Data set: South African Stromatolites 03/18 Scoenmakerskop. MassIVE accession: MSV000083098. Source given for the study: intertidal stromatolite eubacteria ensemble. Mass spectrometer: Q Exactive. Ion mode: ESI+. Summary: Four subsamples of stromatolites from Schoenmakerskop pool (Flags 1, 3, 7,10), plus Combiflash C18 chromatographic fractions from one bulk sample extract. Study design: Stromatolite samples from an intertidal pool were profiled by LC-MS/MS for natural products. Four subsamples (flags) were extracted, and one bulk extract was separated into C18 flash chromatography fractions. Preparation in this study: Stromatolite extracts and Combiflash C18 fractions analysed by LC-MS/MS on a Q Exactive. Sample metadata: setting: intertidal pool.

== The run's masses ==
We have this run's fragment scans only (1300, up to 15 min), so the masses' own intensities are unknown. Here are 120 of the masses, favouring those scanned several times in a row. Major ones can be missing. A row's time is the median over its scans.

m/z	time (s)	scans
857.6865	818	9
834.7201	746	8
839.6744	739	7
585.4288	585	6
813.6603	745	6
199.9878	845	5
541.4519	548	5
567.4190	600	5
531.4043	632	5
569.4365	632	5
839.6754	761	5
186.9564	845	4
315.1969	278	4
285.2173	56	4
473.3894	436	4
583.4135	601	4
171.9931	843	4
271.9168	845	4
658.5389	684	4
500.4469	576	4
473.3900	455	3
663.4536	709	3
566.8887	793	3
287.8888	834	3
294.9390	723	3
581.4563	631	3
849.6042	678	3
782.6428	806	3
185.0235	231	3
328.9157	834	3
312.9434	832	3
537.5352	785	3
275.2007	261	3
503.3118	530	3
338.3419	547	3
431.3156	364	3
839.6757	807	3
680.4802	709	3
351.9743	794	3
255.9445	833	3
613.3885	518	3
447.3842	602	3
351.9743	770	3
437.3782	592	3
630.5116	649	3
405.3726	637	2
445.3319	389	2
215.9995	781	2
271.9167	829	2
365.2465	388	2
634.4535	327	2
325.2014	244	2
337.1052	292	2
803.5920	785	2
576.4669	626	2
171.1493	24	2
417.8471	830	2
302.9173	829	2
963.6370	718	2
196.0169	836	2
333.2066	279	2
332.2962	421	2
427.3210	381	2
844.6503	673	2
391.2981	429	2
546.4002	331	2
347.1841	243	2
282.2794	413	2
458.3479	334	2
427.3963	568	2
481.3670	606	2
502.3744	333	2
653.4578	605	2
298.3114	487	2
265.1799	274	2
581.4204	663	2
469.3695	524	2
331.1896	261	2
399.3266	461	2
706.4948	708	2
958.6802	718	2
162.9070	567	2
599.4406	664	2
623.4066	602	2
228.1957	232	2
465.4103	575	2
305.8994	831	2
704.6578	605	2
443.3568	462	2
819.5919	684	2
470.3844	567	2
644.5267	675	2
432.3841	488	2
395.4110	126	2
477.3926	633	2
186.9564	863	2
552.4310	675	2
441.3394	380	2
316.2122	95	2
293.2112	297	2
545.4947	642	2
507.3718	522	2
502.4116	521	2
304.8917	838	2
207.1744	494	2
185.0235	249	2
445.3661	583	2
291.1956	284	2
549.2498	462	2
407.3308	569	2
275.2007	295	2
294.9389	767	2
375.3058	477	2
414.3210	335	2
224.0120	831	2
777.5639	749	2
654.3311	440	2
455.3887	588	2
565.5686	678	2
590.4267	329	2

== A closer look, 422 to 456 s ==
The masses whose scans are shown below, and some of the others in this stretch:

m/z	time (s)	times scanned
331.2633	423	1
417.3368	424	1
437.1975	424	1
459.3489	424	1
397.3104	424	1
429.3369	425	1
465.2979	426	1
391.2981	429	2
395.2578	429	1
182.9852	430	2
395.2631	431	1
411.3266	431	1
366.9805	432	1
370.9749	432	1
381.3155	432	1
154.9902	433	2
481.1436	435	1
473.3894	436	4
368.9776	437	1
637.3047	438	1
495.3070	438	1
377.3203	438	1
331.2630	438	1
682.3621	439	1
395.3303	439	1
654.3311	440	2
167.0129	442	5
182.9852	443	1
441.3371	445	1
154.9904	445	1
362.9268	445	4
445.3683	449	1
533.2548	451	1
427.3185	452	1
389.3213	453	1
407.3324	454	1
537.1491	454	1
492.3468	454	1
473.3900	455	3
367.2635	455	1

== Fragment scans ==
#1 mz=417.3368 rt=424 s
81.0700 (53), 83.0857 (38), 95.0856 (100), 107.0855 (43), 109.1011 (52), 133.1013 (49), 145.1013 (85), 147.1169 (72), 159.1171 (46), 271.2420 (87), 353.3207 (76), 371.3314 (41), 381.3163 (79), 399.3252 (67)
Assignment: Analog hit: Deoxycholic acid | CC(CCC(=O)O)C1CCC2C3CCC4CC(O)CCC4(C)C3CC(O)C12C | [M+H-H2O]+ | delta +42.0470 | +C3H6. 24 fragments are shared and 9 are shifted. That gives C27H45O3+. Treat the relationship as a lead only.
Peaks: 81.0700 C6H9+ | 83.0857 C6H11+ | 95.0856 C7H11+ | 107.0855 C8H11+ | 109.1011 C8H13+ | 133.1013 C10H13+ | 145.1013 C11H13+ | 147.1169 C11H15+ | 159.1171 C12H15+ | 353.3207 C26H41+ (CH2O2 + H2O lost) | 381.3163 C27H41O+ (2 H2O lost) | 399.3252 C27H43O2+ (H2O lost)

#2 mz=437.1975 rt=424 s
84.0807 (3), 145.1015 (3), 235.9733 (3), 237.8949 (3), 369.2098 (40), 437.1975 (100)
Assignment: Low-mass fragments fit 145.1015 C11H13+, 84.0807 C5H10N+.

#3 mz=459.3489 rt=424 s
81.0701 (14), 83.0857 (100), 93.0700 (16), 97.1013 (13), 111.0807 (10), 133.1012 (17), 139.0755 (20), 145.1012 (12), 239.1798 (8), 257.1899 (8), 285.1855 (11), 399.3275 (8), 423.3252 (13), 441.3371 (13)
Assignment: Ion formula probably C29H47O4+. This ion alone may not settle the call.
Peaks: 81.0701 C6H9+ | 83.0857 C6H11+ | 93.0700 C7H9+ | 97.1013 C7H13+ | 111.0807 C7H11O+ | 133.1012 C10H13+ | 139.0755 C8H11O2+ | 145.1012 C11H13+ | 239.1798 C18H23+ | 257.1899 C18H25O+ | 285.1855 C19H25O2+ | 399.3275 C27H43O2+ (C2H4O2 lost) | 423.3252 C29H43O2+ (2 H2O lost) | 441.3371 C29H45O3+ (H2O lost)

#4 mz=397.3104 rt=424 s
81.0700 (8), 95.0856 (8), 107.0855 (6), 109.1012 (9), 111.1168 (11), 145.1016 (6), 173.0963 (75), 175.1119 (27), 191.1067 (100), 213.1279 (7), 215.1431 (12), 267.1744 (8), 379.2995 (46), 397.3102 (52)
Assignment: Likely formula C27H40O2 ([M+H]+, ion C27H41O2+). Class: Steroids and steroid derivatives.
Peaks: 81.0700 C6H9+ | 95.0856 C7H11+ | 107.0855 C8H11+ | 109.1012 C8H13+ | 111.1168 C8H15+ | 145.1016 C11H13+ | 173.0963 C12H13O+ | 175.1119 C12H15O+ | 191.1067 C12H15O2+ | 213.1279 C15H17O+ | 215.1431 C15H19O+ | 267.1744 C19H23O+ | 379.2995 C27H39O+ (H2O lost) | 397.3102 C27H41O2+ (precursor)
Structure candidates for C27H40O2 [M+H]+, most likely first: 13% CC(C)=CCCC(C)C1CCC2C3=C(CCC21C)C1(C)CCC(O)CC1=CC3=O (in silico) | 87% not listed

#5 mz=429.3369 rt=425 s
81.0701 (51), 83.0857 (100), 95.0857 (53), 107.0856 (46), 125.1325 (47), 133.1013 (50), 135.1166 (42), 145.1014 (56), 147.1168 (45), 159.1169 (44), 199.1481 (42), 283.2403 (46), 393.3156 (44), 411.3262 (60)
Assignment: Likely formula C28H44O3 ([M+H]+, ion C28H45O3+).
Peaks: 81.0701 C6H9+ | 83.0857 C6H11+ | 95.0857 C7H11+ | 107.0856 C8H11+ | 125.1325 C9H17+ | 133.1013 C10H13+ | 135.1166 C10H15+ | 145.1014 C11H13+ | 147.1168 C11H15+ | 159.1169 C12H15+ | 199.1481 C15H19+ | 393.3156 C28H41O+ (2 H2O lost) | 411.3262 C28H43O2+ (H2O lost)

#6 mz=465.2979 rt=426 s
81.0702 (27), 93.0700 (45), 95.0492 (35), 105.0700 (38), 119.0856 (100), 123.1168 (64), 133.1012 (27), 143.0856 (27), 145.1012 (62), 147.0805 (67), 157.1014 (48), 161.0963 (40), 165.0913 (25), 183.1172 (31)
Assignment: The ion is C28H42NaO4+. This ion alone may not settle the call.
Peaks: 81.0702 C6H9+ | 93.0700 C7H9+ | 95.0492 C6H7O+ | 105.0700 C8H9+ | 119.0856 C9H11+ | 123.1168 C9H15+ | 133.1012 C10H13+ | 143.0856 C11H11+ | 145.1012 C11H13+ | 147.0805 C10H11O+ | 157.1014 C12H13+ | 161.0963 C11H13O+ | 165.0913 C10H13O2+ | 183.1172 C14H15+

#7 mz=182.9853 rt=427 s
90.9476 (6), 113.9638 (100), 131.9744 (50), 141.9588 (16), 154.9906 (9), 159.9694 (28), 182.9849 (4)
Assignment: Reads as inorganic or metal-containing ion.

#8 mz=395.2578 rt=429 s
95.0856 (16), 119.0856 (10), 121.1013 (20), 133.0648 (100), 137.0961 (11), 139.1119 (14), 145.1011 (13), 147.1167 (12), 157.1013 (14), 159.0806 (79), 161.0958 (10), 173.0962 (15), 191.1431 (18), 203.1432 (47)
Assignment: Likely formula C26H34O3 ([M+H]+, ion C26H35O3+). Class: Prenol lipids.
Peaks: 95.0856 C7H11+ | 119.0856 C9H11+ | 121.1013 C9H13+ | 133.0648 C9H9O+ | 137.0961 C9H13O+ | 139.1119 C9H15O+ | 145.1011 C11H13+ | 147.1167 C11H15+ | 157.1013 C12H13+ | 159.0806 C11H11O+ | 161.0958 C11H13O+ | 173.0962 C12H13O+ | 191.1431 C13H19O+ | 203.1432 C14H19O+
Structure candidates for C26H34O3 [M+H]+, most likely first: 12% COC(=O)C(C)=CC=CC=C(C)C=CC=C(C)C=CC1=C(C)C(=O)CCC1(C)C (in silico) | 88% not listed

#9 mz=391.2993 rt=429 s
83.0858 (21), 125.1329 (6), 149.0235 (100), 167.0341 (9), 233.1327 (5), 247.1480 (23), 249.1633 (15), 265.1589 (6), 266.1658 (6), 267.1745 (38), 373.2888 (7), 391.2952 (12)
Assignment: Low-mass fragments fit 125.1329 C9H17+, 83.0858 C6H11+.

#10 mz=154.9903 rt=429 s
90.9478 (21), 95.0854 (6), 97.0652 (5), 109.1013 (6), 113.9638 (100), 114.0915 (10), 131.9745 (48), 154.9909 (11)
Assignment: Likely iron adduct ion: FeC4H7N2O+.

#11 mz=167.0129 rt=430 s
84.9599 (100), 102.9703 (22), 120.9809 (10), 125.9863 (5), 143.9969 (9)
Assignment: Reads as inorganic or metal-containing ion.

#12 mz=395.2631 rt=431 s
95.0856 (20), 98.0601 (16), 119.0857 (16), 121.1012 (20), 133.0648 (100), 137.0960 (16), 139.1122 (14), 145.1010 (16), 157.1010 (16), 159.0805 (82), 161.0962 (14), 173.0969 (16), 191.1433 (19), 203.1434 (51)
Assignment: Low-mass fragments fit 157.1010 C12H13+, 145.1010 C11H13+, 139.1122 C9H15O+, 121.1012 C9H13+, 119.0857 C9H11+, 98.0601 C5H8NO+, 95.0856 C7H11+.

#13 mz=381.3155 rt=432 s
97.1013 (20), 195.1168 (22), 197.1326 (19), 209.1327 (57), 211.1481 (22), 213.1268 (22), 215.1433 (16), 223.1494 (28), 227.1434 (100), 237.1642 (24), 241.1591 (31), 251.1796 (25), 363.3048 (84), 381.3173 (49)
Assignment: The ion is C27H41O+.
Peaks: 97.1013 C7H13+ | 195.1168 C15H15+ | 197.1326 C15H17+ | 209.1327 C16H17+ | 211.1481 C16H19+ | 213.1268 C15H17O+ | 215.1433 C15H19O+ | 223.1494 C17H19+ | 227.1434 C16H19O+ | 237.1642 C18H21+ | 241.1591 C17H21O+ | 251.1796 C19H23+ | 363.3048 C27H39+ (H2O lost) | 381.3173 C27H41O+ (precursor)

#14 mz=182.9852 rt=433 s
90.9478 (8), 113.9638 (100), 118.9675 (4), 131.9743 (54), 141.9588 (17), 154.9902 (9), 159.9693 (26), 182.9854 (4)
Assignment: Reads as inorganic or metal-containing ion.

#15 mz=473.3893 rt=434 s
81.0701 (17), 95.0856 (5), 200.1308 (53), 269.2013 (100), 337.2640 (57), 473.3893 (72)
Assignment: Candidate ion formulas, none certain: C33H49N2+, score 0.88. Under C33H49N2+: fragments: 337.2640 C23H33N2+, 269.2013 C18H25N2+, 95.0856 C7H11+, 81.0701 C6H9+.

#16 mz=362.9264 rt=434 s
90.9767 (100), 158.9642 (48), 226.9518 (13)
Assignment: Reads as salt cluster ion.

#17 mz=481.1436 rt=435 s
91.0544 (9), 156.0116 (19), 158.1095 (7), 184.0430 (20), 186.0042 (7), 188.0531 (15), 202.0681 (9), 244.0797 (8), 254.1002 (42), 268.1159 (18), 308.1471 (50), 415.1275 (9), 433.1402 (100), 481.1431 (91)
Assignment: Precursor loses CH4S to 433.1402. Low-mass fragments fit 91.0544 C7H7+. Candidate ion formulas, none certain: C25H25N2O6S+, score 0.14.

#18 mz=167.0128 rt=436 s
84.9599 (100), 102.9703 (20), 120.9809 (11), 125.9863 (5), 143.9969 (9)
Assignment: Reads as inorganic or metal-containing ion.

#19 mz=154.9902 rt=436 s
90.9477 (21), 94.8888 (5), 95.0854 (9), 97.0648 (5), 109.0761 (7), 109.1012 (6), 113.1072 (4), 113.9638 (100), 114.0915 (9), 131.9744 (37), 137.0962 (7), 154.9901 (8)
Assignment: Likely iron adduct ion: FeC4H7N2O+.

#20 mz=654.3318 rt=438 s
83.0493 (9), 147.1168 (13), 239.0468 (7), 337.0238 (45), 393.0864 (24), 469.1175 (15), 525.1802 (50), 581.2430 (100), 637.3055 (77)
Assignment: [M+NH4]+ of C33H50O8P2; best candidate, uncertain: CC(C)(C)c1ccc(OP2(=O)OCC3(CO2)COP(=O)(Oc2ccc(C(C)(C)C)cc2C(C)(C)C)OC3)c(C(C)(C)C)c1. Class: Organic phosphoric acids and derivatives.
Peaks: 83.0493 C5H7O+ | 147.1168 C11H15+ | 239.0468 C11H12O4P+ | 337.0238 C11H15O8P2+ | 393.0864 C15H23O8P2+ | 469.1175 C21H27O8P2+ | 525.1802 C25H35O8P2+ | 581.2430 C29H43O8P2+ (C4H11N lost) | 637.3055 C33H51O8P2+ (NH3 lost)
Structure candidates for C33H50O8P2 [M+NH4]+, most likely first: 66% CC(C)(C)c1ccc(OP2(=O)OCC3(CO2)COP(=O)(Oc2ccc(C(C)(C)C)cc2C(C)(C)C)OC3)c(C(C)(C)C)c1 | 34% not listed

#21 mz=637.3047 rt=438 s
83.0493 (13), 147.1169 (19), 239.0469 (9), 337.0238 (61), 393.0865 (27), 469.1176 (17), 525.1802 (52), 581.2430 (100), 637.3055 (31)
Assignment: Appears at about the same time as scan 20, and the two masses fit one molecule, C33H50O8P2, as [M+NH4]+ there and [M+H]+ here. So this ion is probably C33H51O8P2+.
Peaks: 83.0493 C5H7O+ | 147.1169 C11H15+ | 239.0469 C11H12O4P+ | 337.0238 C11H15O8P2+ | 393.0865 C15H23O8P2+ | 469.1176 C21H27O8P2+ | 525.1802 C25H35O8P2+ | 581.2430 C29H43O8P2+ (C4H8 lost) | 637.3055 C33H51O8P2+ (precursor)

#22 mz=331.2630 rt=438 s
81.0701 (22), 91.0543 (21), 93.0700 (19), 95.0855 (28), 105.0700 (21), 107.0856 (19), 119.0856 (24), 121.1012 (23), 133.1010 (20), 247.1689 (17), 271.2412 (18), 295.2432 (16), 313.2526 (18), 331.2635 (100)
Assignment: Tentatively the lipid FA 22:5 (C22H34O2, [M+H]+).
Peaks: 81.0701 C6H9+ | 91.0543 C7H7+ | 93.0700 C7H9+ | 95.0855 C7H11+ | 105.0700 C8H9+ | 107.0856 C8H11+ | 119.0856 C9H11+ | 121.1012 C9H13+ | 133.1010 C10H13+ | 247.1689 C16H23O2+ (C6H12 lost) | 271.2412 C20H31+ (C2H4O2 lost) | 295.2432 C22H31+ (2 H2O lost) | 313.2526 C22H33O+ (H2O lost) | 331.2635 C22H35O2+ (precursor)

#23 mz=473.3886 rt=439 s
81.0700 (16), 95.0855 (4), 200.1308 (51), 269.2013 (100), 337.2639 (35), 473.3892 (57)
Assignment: Candidate ion formulas, none certain: C33H49N2+, score 0.74. Under C33H49N2+: fragments: 337.2639 C23H33N2+, 269.2013 C18H25N2+, 95.0855 C7H11+, 81.0700 C6H9+.

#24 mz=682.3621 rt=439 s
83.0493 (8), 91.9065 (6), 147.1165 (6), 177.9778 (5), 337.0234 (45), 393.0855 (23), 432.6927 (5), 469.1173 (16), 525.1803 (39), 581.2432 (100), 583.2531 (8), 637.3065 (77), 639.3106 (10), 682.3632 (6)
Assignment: Precursor loses C2H7N to 637.3065. Low-mass fragments fit 147.1165 C11H15+, 83.0493 C5H7O+.

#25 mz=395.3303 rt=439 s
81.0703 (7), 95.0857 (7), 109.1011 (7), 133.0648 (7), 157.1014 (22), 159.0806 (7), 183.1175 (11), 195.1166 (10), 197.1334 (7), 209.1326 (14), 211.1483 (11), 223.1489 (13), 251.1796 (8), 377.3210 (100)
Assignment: The ion is C28H43O+.
Peaks: 81.0703 C6H9+ | 95.0857 C7H11+ | 109.1011 C8H13+ | 133.0648 C9H9O+ | 157.1014 C12H13+ | 159.0806 C11H11O+ | 183.1175 C14H15+ | 195.1166 C15H15+ | 197.1334 C15H17+ | 209.1326 C16H17+ | 211.1483 C16H19+ | 223.1489 C17H19+ | 251.1796 C19H23+ | 377.3210 C28H41+ (H2O lost)

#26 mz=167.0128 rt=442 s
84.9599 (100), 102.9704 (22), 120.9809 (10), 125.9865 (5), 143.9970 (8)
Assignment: Reads as inorganic or metal-containing ion.

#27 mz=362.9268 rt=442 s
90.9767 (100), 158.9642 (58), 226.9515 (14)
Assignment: Reads as salt cluster ion.

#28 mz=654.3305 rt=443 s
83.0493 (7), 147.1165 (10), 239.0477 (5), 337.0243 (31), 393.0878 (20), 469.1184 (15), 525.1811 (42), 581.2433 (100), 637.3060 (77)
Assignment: [M+NH4]+ of C33H50O8P2; best candidate, uncertain: CC(C)(C)c1ccc(OP2(=O)OCC3(CO2)COP(=O)(Oc2ccc(C(C)(C)C)cc2C(C)(C)C)OC3)c(C(C)(C)C)c1. Class: Organic phosphoric acids and derivatives.
Peaks: 83.0493 C5H7O+ | 147.1165 C11H15+ | 239.0477 C11H12O4P+ | 337.0243 C11H15O8P2+ | 393.0878 C15H23O8P2+ | 469.1184 C21H27O8P2+ | 525.1811 C25H35O8P2+ | 581.2433 C29H43O8P2+ (C4H11N lost) | 637.3060 C33H51O8P2+ (NH3 lost)
Structure candidates for C33H50O8P2 [M+NH4]+, most likely first: 66% CC(C)(C)c1ccc(OP2(=O)OCC3(CO2)COP(=O)(Oc2ccc(C(C)(C)C)cc2C(C)(C)C)OC3)c(C(C)(C)C)c1 | 34% not listed

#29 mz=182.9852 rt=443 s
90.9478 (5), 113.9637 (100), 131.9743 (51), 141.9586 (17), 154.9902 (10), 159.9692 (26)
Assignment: Reads as inorganic or metal-containing ion.

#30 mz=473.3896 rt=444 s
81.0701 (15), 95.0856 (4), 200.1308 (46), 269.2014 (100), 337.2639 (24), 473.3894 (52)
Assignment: Candidate ion formulas, none certain: C33H49N2+, score 0.88. Under C33H49N2+: assigned product ions: 337.2639 C23H33N2+, 269.2014 C18H25N2+, 95.0856 C7H11+, 81.0701 C6H9+.

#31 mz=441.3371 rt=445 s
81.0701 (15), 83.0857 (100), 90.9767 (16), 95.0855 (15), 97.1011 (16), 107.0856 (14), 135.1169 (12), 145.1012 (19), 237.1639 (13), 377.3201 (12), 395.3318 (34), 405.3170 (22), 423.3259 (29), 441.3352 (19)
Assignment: The ion is C29H45O3+. Class: Steroids and steroid derivatives.
Peaks: 81.0701 C6H9+ | 83.0857 C6H11+ | 95.0855 C7H11+ | 97.1011 C7H13+ | 107.0856 C8H11+ | 135.1169 C10H15+ | 145.1012 C11H13+ | 237.1639 C18H21+ | 377.3201 C28H41+ (CH2O2 + H2O lost) | 395.3318 C28H43O+ (CH2O2 lost) | 405.3170 C29H41O+ (2 H2O lost) | 423.3259 C29H43O2+ (H2O lost) | 441.3352 C29H45O3+ (precursor)

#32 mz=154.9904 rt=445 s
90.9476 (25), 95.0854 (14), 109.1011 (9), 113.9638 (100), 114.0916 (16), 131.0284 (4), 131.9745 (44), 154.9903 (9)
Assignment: Likely iron adduct ion: FeC4H7N2O+.

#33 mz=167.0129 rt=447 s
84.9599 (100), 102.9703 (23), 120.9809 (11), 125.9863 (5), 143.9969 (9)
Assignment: Reads as inorganic or metal-containing ion.

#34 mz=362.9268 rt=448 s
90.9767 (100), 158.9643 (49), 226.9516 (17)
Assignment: Reads as salt cluster ion.

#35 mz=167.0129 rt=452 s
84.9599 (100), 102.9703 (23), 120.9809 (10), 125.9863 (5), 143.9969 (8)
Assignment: Reads as inorganic or metal-containing ion.

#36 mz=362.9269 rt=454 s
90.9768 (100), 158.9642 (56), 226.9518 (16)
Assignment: Reads as salt cluster ion.

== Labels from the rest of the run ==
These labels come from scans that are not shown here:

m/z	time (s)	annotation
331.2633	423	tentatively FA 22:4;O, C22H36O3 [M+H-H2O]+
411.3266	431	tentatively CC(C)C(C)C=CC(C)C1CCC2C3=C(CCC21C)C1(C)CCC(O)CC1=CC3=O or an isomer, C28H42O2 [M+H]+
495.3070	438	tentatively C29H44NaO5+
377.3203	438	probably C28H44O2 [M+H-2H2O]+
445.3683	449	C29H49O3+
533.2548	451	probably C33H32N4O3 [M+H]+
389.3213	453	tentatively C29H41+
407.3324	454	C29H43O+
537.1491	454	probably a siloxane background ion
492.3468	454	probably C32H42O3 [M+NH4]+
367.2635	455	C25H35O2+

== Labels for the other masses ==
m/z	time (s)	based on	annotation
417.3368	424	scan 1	C27H45O3+
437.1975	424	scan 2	not assigned
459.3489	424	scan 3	tentatively C29H47O4+
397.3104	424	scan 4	probably C27H40O2 [M+H]+
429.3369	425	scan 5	probably C28H44O3 [M+H]+
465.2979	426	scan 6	probably C28H42NaO4+
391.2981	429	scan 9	not assigned
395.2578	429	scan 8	probably C26H34O3 [M+H]+
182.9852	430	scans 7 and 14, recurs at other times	probably an inorganic or metal-containing ion (perhaps background, or a peak's tail)
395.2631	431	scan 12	not assigned
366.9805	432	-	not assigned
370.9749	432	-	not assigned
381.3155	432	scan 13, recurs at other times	C27H41O+ (perhaps background, or a peak's tail)
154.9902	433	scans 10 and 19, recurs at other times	probably an iron adduct ion (perhaps background, or a peak's tail)
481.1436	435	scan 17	not assigned
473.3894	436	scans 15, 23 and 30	not assigned
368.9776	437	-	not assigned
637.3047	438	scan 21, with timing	probably [M+H]+ of the molecule that gives 654.3311 (C33H50O8P2), usually a lab contaminant
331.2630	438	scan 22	tentatively FA 22:5, C22H34O2 [M+H]+
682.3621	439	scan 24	not assigned
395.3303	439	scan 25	C28H43O+
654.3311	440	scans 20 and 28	tentatively CC(C)(C)c1ccc(OP2(=O)OCC3(CO2)COP(=O)(Oc2ccc(C(C)(C)C)cc2C(C)(C)C)OC3)c(C(C)(C)C)c1, C33H50O8P2 [M+NH4]+, usually a lab contaminant
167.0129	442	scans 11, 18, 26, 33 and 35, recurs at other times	probably an inorganic or metal-containing ion (perhaps background, or a peak's tail)
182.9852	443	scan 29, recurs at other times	probably an inorganic or metal-containing ion (perhaps background, or a peak's tail)
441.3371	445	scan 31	C29H45O3+
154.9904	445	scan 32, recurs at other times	probably an iron adduct ion (perhaps background, or a peak's tail)
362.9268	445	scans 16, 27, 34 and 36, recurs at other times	probably a salt cluster ion (perhaps background, or a peak's tail)
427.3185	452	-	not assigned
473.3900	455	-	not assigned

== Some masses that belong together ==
- At 440 s, 2 masses probably come from one molecule, tentatively CC(C)(C)c1ccc(OP2(=O)OCC3(CO2)COP(=O)(Oc2ccc(C(C)(C)C)cc2C(C)(C)C)OC3)c(C(C)(C)C)c1 (C33H50O8P2), usually a lab contaminant: 654.3311 [M+NH4]+ and 637.3047 [M+H]+.